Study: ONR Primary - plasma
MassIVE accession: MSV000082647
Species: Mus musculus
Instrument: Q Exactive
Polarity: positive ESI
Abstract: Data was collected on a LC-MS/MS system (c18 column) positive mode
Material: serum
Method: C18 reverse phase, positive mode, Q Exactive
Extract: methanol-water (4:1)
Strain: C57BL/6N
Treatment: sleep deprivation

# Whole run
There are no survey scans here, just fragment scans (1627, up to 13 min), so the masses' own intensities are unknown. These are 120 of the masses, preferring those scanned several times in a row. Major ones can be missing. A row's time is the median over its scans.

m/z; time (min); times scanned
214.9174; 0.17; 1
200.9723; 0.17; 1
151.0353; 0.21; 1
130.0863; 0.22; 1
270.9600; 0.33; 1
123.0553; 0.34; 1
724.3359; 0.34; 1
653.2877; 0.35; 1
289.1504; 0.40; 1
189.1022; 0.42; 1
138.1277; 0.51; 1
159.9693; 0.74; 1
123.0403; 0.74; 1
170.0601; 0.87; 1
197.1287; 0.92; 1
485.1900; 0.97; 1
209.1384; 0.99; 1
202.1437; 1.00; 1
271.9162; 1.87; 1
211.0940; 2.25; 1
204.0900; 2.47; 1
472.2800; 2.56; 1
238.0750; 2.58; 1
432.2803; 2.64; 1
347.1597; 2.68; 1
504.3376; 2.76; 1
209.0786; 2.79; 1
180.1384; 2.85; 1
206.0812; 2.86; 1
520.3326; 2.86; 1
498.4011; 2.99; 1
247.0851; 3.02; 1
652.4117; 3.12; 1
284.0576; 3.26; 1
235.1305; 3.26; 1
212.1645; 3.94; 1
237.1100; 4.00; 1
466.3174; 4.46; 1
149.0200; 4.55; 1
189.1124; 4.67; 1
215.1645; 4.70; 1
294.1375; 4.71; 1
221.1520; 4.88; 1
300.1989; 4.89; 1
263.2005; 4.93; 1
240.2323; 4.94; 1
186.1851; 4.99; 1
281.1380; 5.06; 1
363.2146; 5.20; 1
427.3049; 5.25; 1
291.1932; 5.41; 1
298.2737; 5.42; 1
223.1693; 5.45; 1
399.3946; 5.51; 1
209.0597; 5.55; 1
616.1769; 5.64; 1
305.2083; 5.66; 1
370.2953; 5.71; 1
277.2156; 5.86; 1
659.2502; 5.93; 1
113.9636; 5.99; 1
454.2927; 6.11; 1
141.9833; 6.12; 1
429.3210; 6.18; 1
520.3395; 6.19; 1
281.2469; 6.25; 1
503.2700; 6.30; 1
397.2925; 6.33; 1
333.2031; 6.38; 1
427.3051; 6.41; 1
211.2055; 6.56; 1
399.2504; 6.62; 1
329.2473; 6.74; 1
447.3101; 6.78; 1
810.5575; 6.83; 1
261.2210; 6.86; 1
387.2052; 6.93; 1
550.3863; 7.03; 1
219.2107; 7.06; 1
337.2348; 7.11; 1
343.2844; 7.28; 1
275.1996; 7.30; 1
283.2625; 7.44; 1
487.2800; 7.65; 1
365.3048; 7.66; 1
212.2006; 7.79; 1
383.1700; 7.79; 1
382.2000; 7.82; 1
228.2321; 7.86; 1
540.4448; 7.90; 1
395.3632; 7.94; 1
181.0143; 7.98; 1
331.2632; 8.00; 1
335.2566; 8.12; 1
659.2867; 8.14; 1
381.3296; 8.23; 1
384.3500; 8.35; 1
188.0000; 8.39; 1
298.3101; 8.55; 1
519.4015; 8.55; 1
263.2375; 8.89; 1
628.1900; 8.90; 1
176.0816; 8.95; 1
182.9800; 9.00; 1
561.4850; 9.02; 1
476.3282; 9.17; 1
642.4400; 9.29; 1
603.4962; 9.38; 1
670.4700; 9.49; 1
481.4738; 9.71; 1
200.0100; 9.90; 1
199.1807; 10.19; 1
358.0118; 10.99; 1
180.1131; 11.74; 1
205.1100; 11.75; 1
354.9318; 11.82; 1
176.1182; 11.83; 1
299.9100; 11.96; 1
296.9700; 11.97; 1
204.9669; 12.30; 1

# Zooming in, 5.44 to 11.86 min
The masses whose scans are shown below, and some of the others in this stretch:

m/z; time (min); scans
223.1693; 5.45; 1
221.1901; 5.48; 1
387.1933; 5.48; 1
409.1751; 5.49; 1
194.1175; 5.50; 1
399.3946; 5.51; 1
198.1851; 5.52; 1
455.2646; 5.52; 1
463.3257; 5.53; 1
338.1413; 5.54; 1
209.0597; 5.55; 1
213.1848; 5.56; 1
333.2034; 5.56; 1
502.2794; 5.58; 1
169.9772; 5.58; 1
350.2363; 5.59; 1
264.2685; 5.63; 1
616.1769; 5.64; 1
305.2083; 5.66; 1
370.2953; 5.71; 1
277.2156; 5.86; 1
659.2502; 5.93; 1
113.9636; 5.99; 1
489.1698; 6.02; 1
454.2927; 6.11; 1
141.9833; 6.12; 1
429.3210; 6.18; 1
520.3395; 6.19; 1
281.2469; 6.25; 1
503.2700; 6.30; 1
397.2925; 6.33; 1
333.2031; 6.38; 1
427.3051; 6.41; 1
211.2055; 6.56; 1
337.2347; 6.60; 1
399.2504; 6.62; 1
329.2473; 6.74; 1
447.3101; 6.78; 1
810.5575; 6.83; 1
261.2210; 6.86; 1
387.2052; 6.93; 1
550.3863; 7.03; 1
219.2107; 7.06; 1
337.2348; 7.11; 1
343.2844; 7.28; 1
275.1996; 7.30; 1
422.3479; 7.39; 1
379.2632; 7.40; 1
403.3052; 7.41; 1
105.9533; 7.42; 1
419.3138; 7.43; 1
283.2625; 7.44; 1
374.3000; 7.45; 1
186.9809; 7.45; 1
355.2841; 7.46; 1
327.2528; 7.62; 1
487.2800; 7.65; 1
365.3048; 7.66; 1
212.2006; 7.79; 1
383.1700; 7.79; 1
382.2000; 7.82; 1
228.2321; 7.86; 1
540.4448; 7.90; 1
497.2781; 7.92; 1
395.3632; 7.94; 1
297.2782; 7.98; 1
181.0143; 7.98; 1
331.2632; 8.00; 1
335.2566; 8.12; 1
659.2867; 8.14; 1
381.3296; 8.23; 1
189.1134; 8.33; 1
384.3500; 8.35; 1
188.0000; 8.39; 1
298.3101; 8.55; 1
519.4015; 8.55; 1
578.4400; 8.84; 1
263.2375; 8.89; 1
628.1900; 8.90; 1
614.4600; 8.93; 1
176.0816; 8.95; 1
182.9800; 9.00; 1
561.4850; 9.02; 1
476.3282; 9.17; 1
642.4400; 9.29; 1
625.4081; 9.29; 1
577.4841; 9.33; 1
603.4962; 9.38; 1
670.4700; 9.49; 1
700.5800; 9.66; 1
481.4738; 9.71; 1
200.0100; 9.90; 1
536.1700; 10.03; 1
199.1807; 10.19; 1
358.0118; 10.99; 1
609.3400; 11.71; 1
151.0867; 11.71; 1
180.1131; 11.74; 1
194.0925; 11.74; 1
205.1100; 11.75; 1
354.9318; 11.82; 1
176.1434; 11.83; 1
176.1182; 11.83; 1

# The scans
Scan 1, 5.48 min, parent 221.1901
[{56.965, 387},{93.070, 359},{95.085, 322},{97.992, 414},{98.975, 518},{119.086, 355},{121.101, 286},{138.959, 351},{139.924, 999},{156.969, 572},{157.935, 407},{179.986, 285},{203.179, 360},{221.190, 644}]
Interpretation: Tentative composition C15H25O+. Some main peaks are unassigned, so the spectrum may be mixed.

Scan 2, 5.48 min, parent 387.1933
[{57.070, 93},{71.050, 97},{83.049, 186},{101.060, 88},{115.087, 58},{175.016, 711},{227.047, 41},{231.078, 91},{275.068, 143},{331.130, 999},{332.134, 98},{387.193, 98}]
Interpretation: Tentative composition C21H27N2O5+.
Annotated peaks: 387.193: C21H27N2O5+ precursor; 331.130: C17H19N2O5+ loss of C4H8; 115.087: C5H11N2O+; 101.060: C5H9O2+; 83.049: C5H7O+; 71.050: C4H7O+; 57.070: C4H9+

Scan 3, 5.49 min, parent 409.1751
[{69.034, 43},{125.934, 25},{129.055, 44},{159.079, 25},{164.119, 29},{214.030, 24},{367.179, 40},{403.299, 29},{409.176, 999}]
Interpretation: Tentative composition C21H26N2NaO5+. This ion alone may not settle the call.

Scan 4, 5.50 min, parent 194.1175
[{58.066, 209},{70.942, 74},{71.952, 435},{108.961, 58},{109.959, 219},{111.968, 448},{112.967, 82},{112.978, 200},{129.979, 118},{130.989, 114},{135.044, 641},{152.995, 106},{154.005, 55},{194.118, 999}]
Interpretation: Ion C11H16NO2+, likely [M]+ of C11H16NO2; structure open.

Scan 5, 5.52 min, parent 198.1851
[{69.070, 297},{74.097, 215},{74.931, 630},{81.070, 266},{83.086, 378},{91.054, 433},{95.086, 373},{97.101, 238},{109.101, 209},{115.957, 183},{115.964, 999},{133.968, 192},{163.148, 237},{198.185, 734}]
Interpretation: Tentative composition C12H24NO+.
Annotated peaks: 198.185: C12H24NO+ precursor; 163.148: C12H19+ loss of H2O + NH3; 109.101: C8H13+ loss of C4H11NO; 97.101: C7H13+ loss of C5H11NO; 95.086: C7H11+ loss of C5H13NO; 91.054: C7H7+; 83.086: C6H11+ loss of C6H13NO; 81.070: C6H9+ loss of C6H15NO; 74.097: C4H12N+ loss of C8H12O; 69.070: C5H9+ loss of C7H15NO

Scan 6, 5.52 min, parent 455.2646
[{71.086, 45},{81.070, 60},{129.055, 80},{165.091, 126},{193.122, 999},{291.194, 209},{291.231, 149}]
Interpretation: Small ions: 129.055 C6H9O3+, 81.070 C6H9+. Tentative formulas, best first: C25H35N4O4+, score 0.30. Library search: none.

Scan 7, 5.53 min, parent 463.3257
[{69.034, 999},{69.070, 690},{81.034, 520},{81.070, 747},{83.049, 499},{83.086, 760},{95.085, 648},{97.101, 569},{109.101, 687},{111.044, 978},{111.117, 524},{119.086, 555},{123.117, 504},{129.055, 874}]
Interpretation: Ion C24H47O8+, likely [M+H]+ of C24H46O8; structure open. Likely class: Fatty Acyls.
Chance of each structure for C24H46O8 [M+H]+: CCCCCCCCC1OC1CCCCCCCC(=O)OCC(O)C(O)C(O)C(O)CO 9%; CCCCCCCCC(O)C(O)CCCCCCCC(=O)OCC(O)C1OCC(O)C1O (in silico) 7%; not listed 84%
Annotated peaks: 129.055: C6H9O3+; 123.117: C9H15+; 119.086: C9H11+; 111.117: C8H15+; 111.044: C6H7O2+; 109.101: C8H13+; 97.101: C7H13+; 95.085: C7H11+; 83.086: C6H11+; 83.049: C5H7O+; 81.070: C6H9+; 81.034: C5H5O+; 69.070: C5H9+; 69.034: C4H5O+

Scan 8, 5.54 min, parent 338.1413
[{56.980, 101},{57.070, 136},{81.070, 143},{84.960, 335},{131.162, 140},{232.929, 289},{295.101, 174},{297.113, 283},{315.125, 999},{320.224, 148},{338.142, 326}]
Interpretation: Small ions: 81.070 C6H9+, 57.070 C4H9+. Formula: undetermined. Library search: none.

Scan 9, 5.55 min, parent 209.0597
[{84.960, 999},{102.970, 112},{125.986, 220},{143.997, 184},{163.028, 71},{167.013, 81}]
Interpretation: Probably not a sample metabolite as such: calcium adduct ion, CaC8H13N2O2+.

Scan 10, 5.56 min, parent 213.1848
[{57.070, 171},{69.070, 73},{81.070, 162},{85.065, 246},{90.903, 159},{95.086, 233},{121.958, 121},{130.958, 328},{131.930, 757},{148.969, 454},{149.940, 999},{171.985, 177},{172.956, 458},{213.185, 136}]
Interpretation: Tentative composition C13H25O2+. Some main peaks are unassigned, so the spectrum may be mixed.

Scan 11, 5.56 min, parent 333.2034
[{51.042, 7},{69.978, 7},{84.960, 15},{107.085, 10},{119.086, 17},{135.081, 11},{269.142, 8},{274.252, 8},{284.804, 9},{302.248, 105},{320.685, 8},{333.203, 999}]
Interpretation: The ion is C18H30NaO4+. This ion alone may not settle the call.

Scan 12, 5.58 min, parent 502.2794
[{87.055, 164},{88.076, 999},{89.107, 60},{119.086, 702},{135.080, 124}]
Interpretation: Small ions: 135.080 C9H11O+, 119.086 C9H11+, 89.107 C4H13N2+, 88.076 C4H10NO+, 87.055 C3H7N2O+. Formula: undetermined. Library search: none.

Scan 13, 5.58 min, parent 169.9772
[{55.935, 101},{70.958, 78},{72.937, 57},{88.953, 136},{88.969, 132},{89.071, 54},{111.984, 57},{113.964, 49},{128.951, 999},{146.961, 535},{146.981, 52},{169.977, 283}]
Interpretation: Reads as inorganic or metal-containing ion.

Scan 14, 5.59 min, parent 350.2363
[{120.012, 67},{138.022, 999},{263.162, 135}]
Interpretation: Tentative formulas, best first: C17H36NO4S+, score 0.67. Under C17H36NO4S+: assigned ions: 138.022 C3H8NO3S+, 120.012 C3H6NO2S+. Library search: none.

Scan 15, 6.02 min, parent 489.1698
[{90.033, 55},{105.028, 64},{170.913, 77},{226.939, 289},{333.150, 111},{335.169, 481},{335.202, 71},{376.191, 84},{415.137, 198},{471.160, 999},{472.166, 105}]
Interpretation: Mass differences fit H2O to 471.160. Small ions: 90.033 C6H4N+. Formula: undetermined. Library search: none.

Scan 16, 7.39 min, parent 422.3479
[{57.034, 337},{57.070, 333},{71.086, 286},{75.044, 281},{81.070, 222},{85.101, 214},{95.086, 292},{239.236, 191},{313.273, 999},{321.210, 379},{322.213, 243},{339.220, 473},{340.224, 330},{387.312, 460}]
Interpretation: Tentatively [3-(2,3-dihydroxypropoxy)-2-hydroxypropyl] hexadecanoate, CCCCCCCCCCCCCCCC(=O)OCC(O)COCC(O)CO or a related isomer (C22H44O6, [M+NH4]+). Likely class: Glycerolipids.
Chance of each structure for C22H44O6 [M+NH4]+: [3-(2,3-dihydroxypropoxy)-2-hydroxypropyl] hexadecanoate, CCCCCCCCCCCCCCCC(=O)OCC(O)COCC(O)CO 35%; [2-(2,3-dihydroxypropoxy)-3-hydroxypropyl] hexadecanoate, CCCCCCCCCCCCCCCC(=O)OCC(CO)OCC(O)CO 8%; not listed 57%
Annotated peaks: 387.312: C22H43O5+ loss of H2O + NH3; 313.273: C19H37O3+; 95.086: C7H11+; 85.101: C6H13+; 81.070: C6H9+; 75.044: C3H7O2+; 71.086: C5H11+; 57.070: C4H9+; 57.034: C3H5O+

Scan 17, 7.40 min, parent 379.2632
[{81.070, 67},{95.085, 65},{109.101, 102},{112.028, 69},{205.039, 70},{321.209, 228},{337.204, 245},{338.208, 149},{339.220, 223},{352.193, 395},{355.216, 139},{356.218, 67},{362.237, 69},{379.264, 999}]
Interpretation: Mass differences fit NH3 to 362.237. Small ions: 109.101 C8H13+, 95.085 C7H11+, 81.070 C6H9+. Formula: undetermined. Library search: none.

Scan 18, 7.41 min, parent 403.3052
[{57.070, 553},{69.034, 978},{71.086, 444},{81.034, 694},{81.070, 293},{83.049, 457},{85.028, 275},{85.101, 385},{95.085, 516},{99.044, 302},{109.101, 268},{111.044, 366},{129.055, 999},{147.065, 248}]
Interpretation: Tentatively Span 40, CCCCCCCCCCCCCCCC(=O)OCC(O)C1OCC(O)C1O or a related isomer (C22H42O6, [M+H]+). Likely class: Fatty Acyls.
Annotated peaks: 147.065: C6H11O4+; 129.055: C6H9O3+; 111.044: C6H7O2+; 109.101: C8H13+; 99.044: C5H7O2+; 95.085: C7H11+; 85.101: C6H13+; 85.028: C4H5O2+; 83.049: C5H7O+; 81.070: C6H9+; 81.034: C5H5O+; 71.086: C5H11+; 69.034: C4H5O+; 57.070: C4H9+

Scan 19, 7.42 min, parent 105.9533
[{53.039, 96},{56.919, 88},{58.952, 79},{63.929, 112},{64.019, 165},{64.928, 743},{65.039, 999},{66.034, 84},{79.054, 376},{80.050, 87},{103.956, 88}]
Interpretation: Reads as inorganic or metal-containing ion. A better scan would help confirm this.

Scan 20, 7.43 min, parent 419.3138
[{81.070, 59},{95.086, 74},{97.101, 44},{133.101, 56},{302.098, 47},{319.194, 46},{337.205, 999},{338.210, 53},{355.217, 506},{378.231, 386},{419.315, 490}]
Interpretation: Tentative composition C24H44NaO4+. This ion alone may not settle the call. Some main peaks are unassigned, so the spectrum may be mixed.

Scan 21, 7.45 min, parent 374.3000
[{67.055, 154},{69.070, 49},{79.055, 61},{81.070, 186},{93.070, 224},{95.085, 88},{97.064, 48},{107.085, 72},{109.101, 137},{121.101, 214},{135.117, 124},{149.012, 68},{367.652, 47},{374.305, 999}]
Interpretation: Small ions: 135.117 C10H15+, 121.101 C9H13+, 109.101 C8H13+, 107.085 C8H11+, 95.085 C7H11+, 93.070 C7H9+, 81.070 C6H9+, 79.055 C6H7+, 69.070 C5H9+, 67.055 C5H7+. Formula: undetermined. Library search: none.

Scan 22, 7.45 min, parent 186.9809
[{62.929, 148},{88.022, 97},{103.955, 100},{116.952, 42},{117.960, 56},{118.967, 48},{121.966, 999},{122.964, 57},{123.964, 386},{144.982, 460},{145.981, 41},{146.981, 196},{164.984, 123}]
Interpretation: Reads as inorganic or metal-containing ion.

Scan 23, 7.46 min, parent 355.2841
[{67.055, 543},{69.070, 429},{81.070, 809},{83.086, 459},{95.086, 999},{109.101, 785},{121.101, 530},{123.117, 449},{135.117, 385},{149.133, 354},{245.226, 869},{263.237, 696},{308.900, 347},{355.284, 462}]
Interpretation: Ion C21H39O4+, likely [M+H]+ of C21H38O4; structure open.
Annotated peaks: 355.284: C21H39O4+ precursor; 263.237: C18H31O+ loss of C3H8O3; 245.226: C18H29+; 149.133: C11H17+; 135.117: C10H15+; 123.117: C9H15+; 121.101: C9H13+; 109.101: C8H13+; 95.086: C7H11+; 83.086: C6H11+; 81.070: C6H9+; 69.070: C5H9+; 67.055: C5H7+

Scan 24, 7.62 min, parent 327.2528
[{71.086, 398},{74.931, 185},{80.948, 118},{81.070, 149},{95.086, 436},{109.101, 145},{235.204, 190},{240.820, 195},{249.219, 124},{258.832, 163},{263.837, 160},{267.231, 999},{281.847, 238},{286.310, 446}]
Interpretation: The ion is C19H35O4+.

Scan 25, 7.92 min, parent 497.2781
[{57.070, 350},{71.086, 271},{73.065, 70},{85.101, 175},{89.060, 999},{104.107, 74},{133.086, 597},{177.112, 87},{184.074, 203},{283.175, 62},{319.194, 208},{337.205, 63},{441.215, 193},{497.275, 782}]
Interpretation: Mass differences fit C4H8 to 441.215. Small ions: 133.086 C6H13O3+, 104.107 C5H14NO+, 89.060 C4H9O2+, 85.101 C6H13+, 73.065 C4H9O+, 71.086 C5H11+, 57.070 C4H9+. Commonly read as 133.086 (polyethylene glycol unit), 89.060 (polyethylene glycol unit), though other structures fit. Tentative formulas, best first: C23H45O9S+, score 0.11. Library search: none.

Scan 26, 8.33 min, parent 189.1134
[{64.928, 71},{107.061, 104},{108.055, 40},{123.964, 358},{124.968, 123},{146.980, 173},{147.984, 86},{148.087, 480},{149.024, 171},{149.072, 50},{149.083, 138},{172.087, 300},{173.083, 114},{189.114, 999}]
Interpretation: The ion is C10H13N4+. May be an in-source fragment.
Annotated peaks: 189.114: C10H13N4+ precursor; 173.083: C9H9N4+ loss of CH4; 172.087: C10H10N3+ loss of NH3; 149.083: C7H9N4+ loss of C3H4; 148.087: C8H10N3+ loss of C2H3N; 108.055: C5H6N3+ loss of C5H7N; 107.061: C6H7N2+ loss of C4H6N2

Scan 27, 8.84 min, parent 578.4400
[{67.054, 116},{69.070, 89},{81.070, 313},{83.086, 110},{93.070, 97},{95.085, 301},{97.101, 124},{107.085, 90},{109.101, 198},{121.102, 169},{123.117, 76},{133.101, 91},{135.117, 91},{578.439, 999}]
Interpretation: Tentative formulas, best first: C34H60NO6+, score 0.57. Under C34H60NO6+: fragments: 135.117 C10H15+, 133.101 C10H13+, 123.117 C9H15+, 121.102 C9H13+, 109.101 C8H13+, 107.085 C8H11+, 97.101 C7H13+, 95.085 C7H11+, 93.070 C7H9+, 83.086 C6H11+, 81.070 C6H9+, 69.070 C5H9+, 67.054 C5H7+. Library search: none.

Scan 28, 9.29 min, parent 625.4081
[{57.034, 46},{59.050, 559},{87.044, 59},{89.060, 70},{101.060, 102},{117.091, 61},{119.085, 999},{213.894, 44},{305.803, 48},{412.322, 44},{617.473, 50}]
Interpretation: Small ions: 119.085 C9H11+, 117.091 C6H13O2+, 101.060 C5H9O2+, 89.060 C4H9O2+, 87.044 C4H7O2+, 59.050 C3H7O+. Tentative formulas, best first: C38H57O7+, score 0.27. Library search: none.

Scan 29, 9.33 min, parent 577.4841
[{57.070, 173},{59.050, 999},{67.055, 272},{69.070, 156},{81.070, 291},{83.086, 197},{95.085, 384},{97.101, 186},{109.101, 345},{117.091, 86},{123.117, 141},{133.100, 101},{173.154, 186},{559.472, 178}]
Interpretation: Formula only (level 4): C36H64O5, [M+H]+.
Annotated peaks: 559.472: C36H63O4+ loss of H2O; 173.154: C10H21O2+; 133.100: C10H13+; 123.117: C9H15+; 117.091: C6H13O2+; 109.101: C8H13+; 97.101: C7H13+; 95.085: C7H11+; 83.086: C6H11+; 81.070: C6H9+; 69.070: C5H9+; 67.055: C5H7+; 59.050: C3H7O+; 57.070: C4H9+

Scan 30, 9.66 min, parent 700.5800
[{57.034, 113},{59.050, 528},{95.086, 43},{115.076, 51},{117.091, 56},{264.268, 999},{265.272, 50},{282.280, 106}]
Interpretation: Small ions: 117.091 C6H13O2+, 115.076 C6H11O2+, 59.050 C3H7O+, 57.034 C3H5O+. Formula: undetermined. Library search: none.

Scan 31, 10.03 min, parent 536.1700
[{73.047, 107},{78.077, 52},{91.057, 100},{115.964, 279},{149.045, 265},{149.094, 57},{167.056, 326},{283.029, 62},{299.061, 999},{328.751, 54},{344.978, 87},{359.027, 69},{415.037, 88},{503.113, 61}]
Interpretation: Reads as siloxane background ion.

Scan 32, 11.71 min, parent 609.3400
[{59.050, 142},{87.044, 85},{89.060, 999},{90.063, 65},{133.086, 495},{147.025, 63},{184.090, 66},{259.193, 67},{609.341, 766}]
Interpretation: Likely Cc1cc(CCC(=O)OCCOCCOCCOC(=O)CCc2cc(C)c(O)c(C(C)(C)C)c2)cc(C(C)(C)C)c1O (C34H50O8, [M+Na]+). Likely class: Benzene and substituted derivatives. This ion alone may not settle the call.
Annotated peaks: 609.341: C34H50NaO8+ precursor; 87.044: C4H7O2+; 59.050: C3H7O+

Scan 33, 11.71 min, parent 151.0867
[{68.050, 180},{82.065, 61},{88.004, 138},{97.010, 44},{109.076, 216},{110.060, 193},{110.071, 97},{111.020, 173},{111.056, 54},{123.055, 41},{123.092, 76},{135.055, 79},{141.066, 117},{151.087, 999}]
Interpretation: The ion is C8H11N2O+.
Annotated peaks: 151.087: C8H11N2O+ precursor; 135.055: C7H7N2O+ loss of CH4; 123.092: C7H11N2+ loss of CO; 123.055: C6H7N2O+ loss of C2H4; 111.056: C5H7N2O+ loss of C3H4; 110.060: C6H8NO+ loss of C2H3N; 109.076: C6H9N2+ loss of C2H2O; 82.065: C5H8N+ loss of C3H3NO; 68.050: C4H6N+ loss of C4H5NO

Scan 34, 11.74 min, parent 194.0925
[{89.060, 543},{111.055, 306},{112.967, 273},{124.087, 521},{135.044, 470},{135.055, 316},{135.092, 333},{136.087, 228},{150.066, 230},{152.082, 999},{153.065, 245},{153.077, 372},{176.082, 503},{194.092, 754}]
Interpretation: The ion is C9H12N3O2+.
Annotated peaks: 194.092: C9H12N3O2+ precursor; 176.082: C9H10N3O+ loss of H2O; 153.065: C7H9N2O2+ loss of C2H3N; 152.082: C7H10N3O+ loss of C2H2O; 150.066: C7H8N3O+ loss of C2H4O; 136.087: C7H10N3+ loss of C2H2O2; 135.092: C8H11N2+ loss of CHNO2; 135.055: C7H7N2O+ loss of C2H5NO; 135.044: C8H7O2+ loss of CH5N3; 124.087: C6H10N3+ loss of C3H2O2; 111.055: C5H7N2O+ loss of C4H5NO

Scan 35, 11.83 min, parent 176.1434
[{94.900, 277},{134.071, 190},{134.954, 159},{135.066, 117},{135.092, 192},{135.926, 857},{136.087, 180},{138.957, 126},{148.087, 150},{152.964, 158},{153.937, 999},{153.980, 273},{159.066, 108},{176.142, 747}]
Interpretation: Tentative composition C12H18N+.

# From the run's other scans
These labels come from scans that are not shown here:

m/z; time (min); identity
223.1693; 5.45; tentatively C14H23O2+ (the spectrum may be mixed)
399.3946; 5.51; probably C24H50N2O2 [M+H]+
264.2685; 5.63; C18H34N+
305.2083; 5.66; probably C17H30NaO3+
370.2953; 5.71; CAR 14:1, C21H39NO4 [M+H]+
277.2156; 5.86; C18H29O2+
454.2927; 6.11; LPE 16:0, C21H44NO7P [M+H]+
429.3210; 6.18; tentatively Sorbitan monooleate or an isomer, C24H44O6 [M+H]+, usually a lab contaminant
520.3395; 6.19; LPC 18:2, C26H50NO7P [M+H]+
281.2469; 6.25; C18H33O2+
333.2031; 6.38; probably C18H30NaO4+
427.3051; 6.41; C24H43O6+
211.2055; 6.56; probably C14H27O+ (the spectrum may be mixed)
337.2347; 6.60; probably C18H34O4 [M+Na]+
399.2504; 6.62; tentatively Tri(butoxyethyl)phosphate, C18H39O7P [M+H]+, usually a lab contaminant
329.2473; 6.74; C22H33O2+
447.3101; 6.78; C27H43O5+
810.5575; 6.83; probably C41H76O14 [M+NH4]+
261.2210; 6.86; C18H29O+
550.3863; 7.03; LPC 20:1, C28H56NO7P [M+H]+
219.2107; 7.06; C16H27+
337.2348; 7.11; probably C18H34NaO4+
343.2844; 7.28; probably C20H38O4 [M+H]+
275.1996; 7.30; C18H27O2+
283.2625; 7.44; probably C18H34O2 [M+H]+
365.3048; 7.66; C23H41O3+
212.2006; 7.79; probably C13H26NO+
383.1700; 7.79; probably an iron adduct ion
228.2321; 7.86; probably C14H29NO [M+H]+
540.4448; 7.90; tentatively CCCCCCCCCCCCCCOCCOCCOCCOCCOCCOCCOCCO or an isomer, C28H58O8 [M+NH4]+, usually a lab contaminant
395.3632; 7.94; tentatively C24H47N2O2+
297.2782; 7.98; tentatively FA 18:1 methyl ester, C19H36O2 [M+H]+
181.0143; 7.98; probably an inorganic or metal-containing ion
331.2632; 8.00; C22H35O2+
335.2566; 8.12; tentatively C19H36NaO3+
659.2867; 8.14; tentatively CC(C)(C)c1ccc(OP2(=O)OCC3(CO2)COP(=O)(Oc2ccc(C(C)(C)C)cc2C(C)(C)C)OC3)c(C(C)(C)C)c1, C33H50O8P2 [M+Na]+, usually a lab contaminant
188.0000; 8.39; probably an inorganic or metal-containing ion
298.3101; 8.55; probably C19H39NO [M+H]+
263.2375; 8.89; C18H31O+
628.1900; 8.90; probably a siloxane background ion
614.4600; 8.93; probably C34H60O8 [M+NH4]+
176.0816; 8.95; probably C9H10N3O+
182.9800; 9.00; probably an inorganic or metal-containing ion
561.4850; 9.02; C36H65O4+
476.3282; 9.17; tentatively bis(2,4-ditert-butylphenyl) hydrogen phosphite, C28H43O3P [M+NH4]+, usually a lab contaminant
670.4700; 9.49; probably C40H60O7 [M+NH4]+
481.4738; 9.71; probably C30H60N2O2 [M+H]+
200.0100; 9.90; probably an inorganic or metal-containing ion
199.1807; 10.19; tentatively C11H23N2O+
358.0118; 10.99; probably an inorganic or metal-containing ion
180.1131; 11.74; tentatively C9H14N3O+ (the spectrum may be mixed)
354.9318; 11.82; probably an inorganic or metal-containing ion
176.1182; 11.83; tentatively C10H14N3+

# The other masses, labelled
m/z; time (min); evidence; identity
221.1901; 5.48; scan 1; tentatively C15H25O+ (the spectrum may be mixed)
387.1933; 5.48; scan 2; tentatively C21H27N2O5+
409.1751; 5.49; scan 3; tentatively C21H26N2NaO5+
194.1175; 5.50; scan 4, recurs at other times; probably C11H16NO2 [M]+ (perhaps background, or a peak's tail)
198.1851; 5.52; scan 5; tentatively C12H24NO+
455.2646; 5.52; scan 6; no label
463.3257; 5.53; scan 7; probably C24H46O8 [M+H]+
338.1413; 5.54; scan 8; no label
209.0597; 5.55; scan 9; probably a calcium adduct ion
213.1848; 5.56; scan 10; tentatively C13H25O2+ (the spectrum may be mixed)
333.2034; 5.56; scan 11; probably C18H30NaO4+
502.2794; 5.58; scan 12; no label
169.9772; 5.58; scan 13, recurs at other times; probably an inorganic or metal-containing ion (perhaps background, or a peak's tail)
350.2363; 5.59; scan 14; no label
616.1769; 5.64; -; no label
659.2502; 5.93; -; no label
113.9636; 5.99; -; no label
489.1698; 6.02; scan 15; no label
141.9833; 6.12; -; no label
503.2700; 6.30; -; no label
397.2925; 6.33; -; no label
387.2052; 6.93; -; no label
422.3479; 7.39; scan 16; tentatively [3-(2,3-dihydroxypropoxy)-2-hydroxypropyl] hexadecanoate or an isomer, C22H44O6 [M+NH4]+, usually a lab contaminant
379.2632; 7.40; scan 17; no label
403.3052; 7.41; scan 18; tentatively Span 40 or an isomer, C22H42O6 [M+H]+, usually a lab contaminant
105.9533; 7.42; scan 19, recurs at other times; probably an inorganic or metal-containing ion (perhaps background, or a peak's tail)
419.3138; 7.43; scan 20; tentatively C24H44NaO4+ (the spectrum may be mixed)
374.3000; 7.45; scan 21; no label
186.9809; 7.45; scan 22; probably an inorganic or metal-containing ion
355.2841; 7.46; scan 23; probably C21H38O4 [M+H]+
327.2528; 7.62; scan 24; probably C19H35O4+
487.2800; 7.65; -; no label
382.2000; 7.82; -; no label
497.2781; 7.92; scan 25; no label
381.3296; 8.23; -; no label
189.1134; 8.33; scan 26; probably C10H13N4+
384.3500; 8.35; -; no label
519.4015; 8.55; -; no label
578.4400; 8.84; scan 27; no label
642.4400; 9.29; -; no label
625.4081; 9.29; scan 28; no label
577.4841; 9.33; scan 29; probably C36H64O5 [M+H]+
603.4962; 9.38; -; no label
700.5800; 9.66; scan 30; no label
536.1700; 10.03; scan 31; probably a siloxane background ion
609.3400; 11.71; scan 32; likely Cc1cc(CCC(=O)OCCOCCOCCOC(=O)CCc2cc(C)c(O)c(C(C)(C)C)c2)cc(C(C)(C)C)c1O, C34H50O8 [M+Na]+, usually a lab contaminant
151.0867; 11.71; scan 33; C8H11N2O+
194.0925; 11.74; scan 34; C9H12N3O2+
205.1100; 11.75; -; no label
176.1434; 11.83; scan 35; tentatively C12H18N+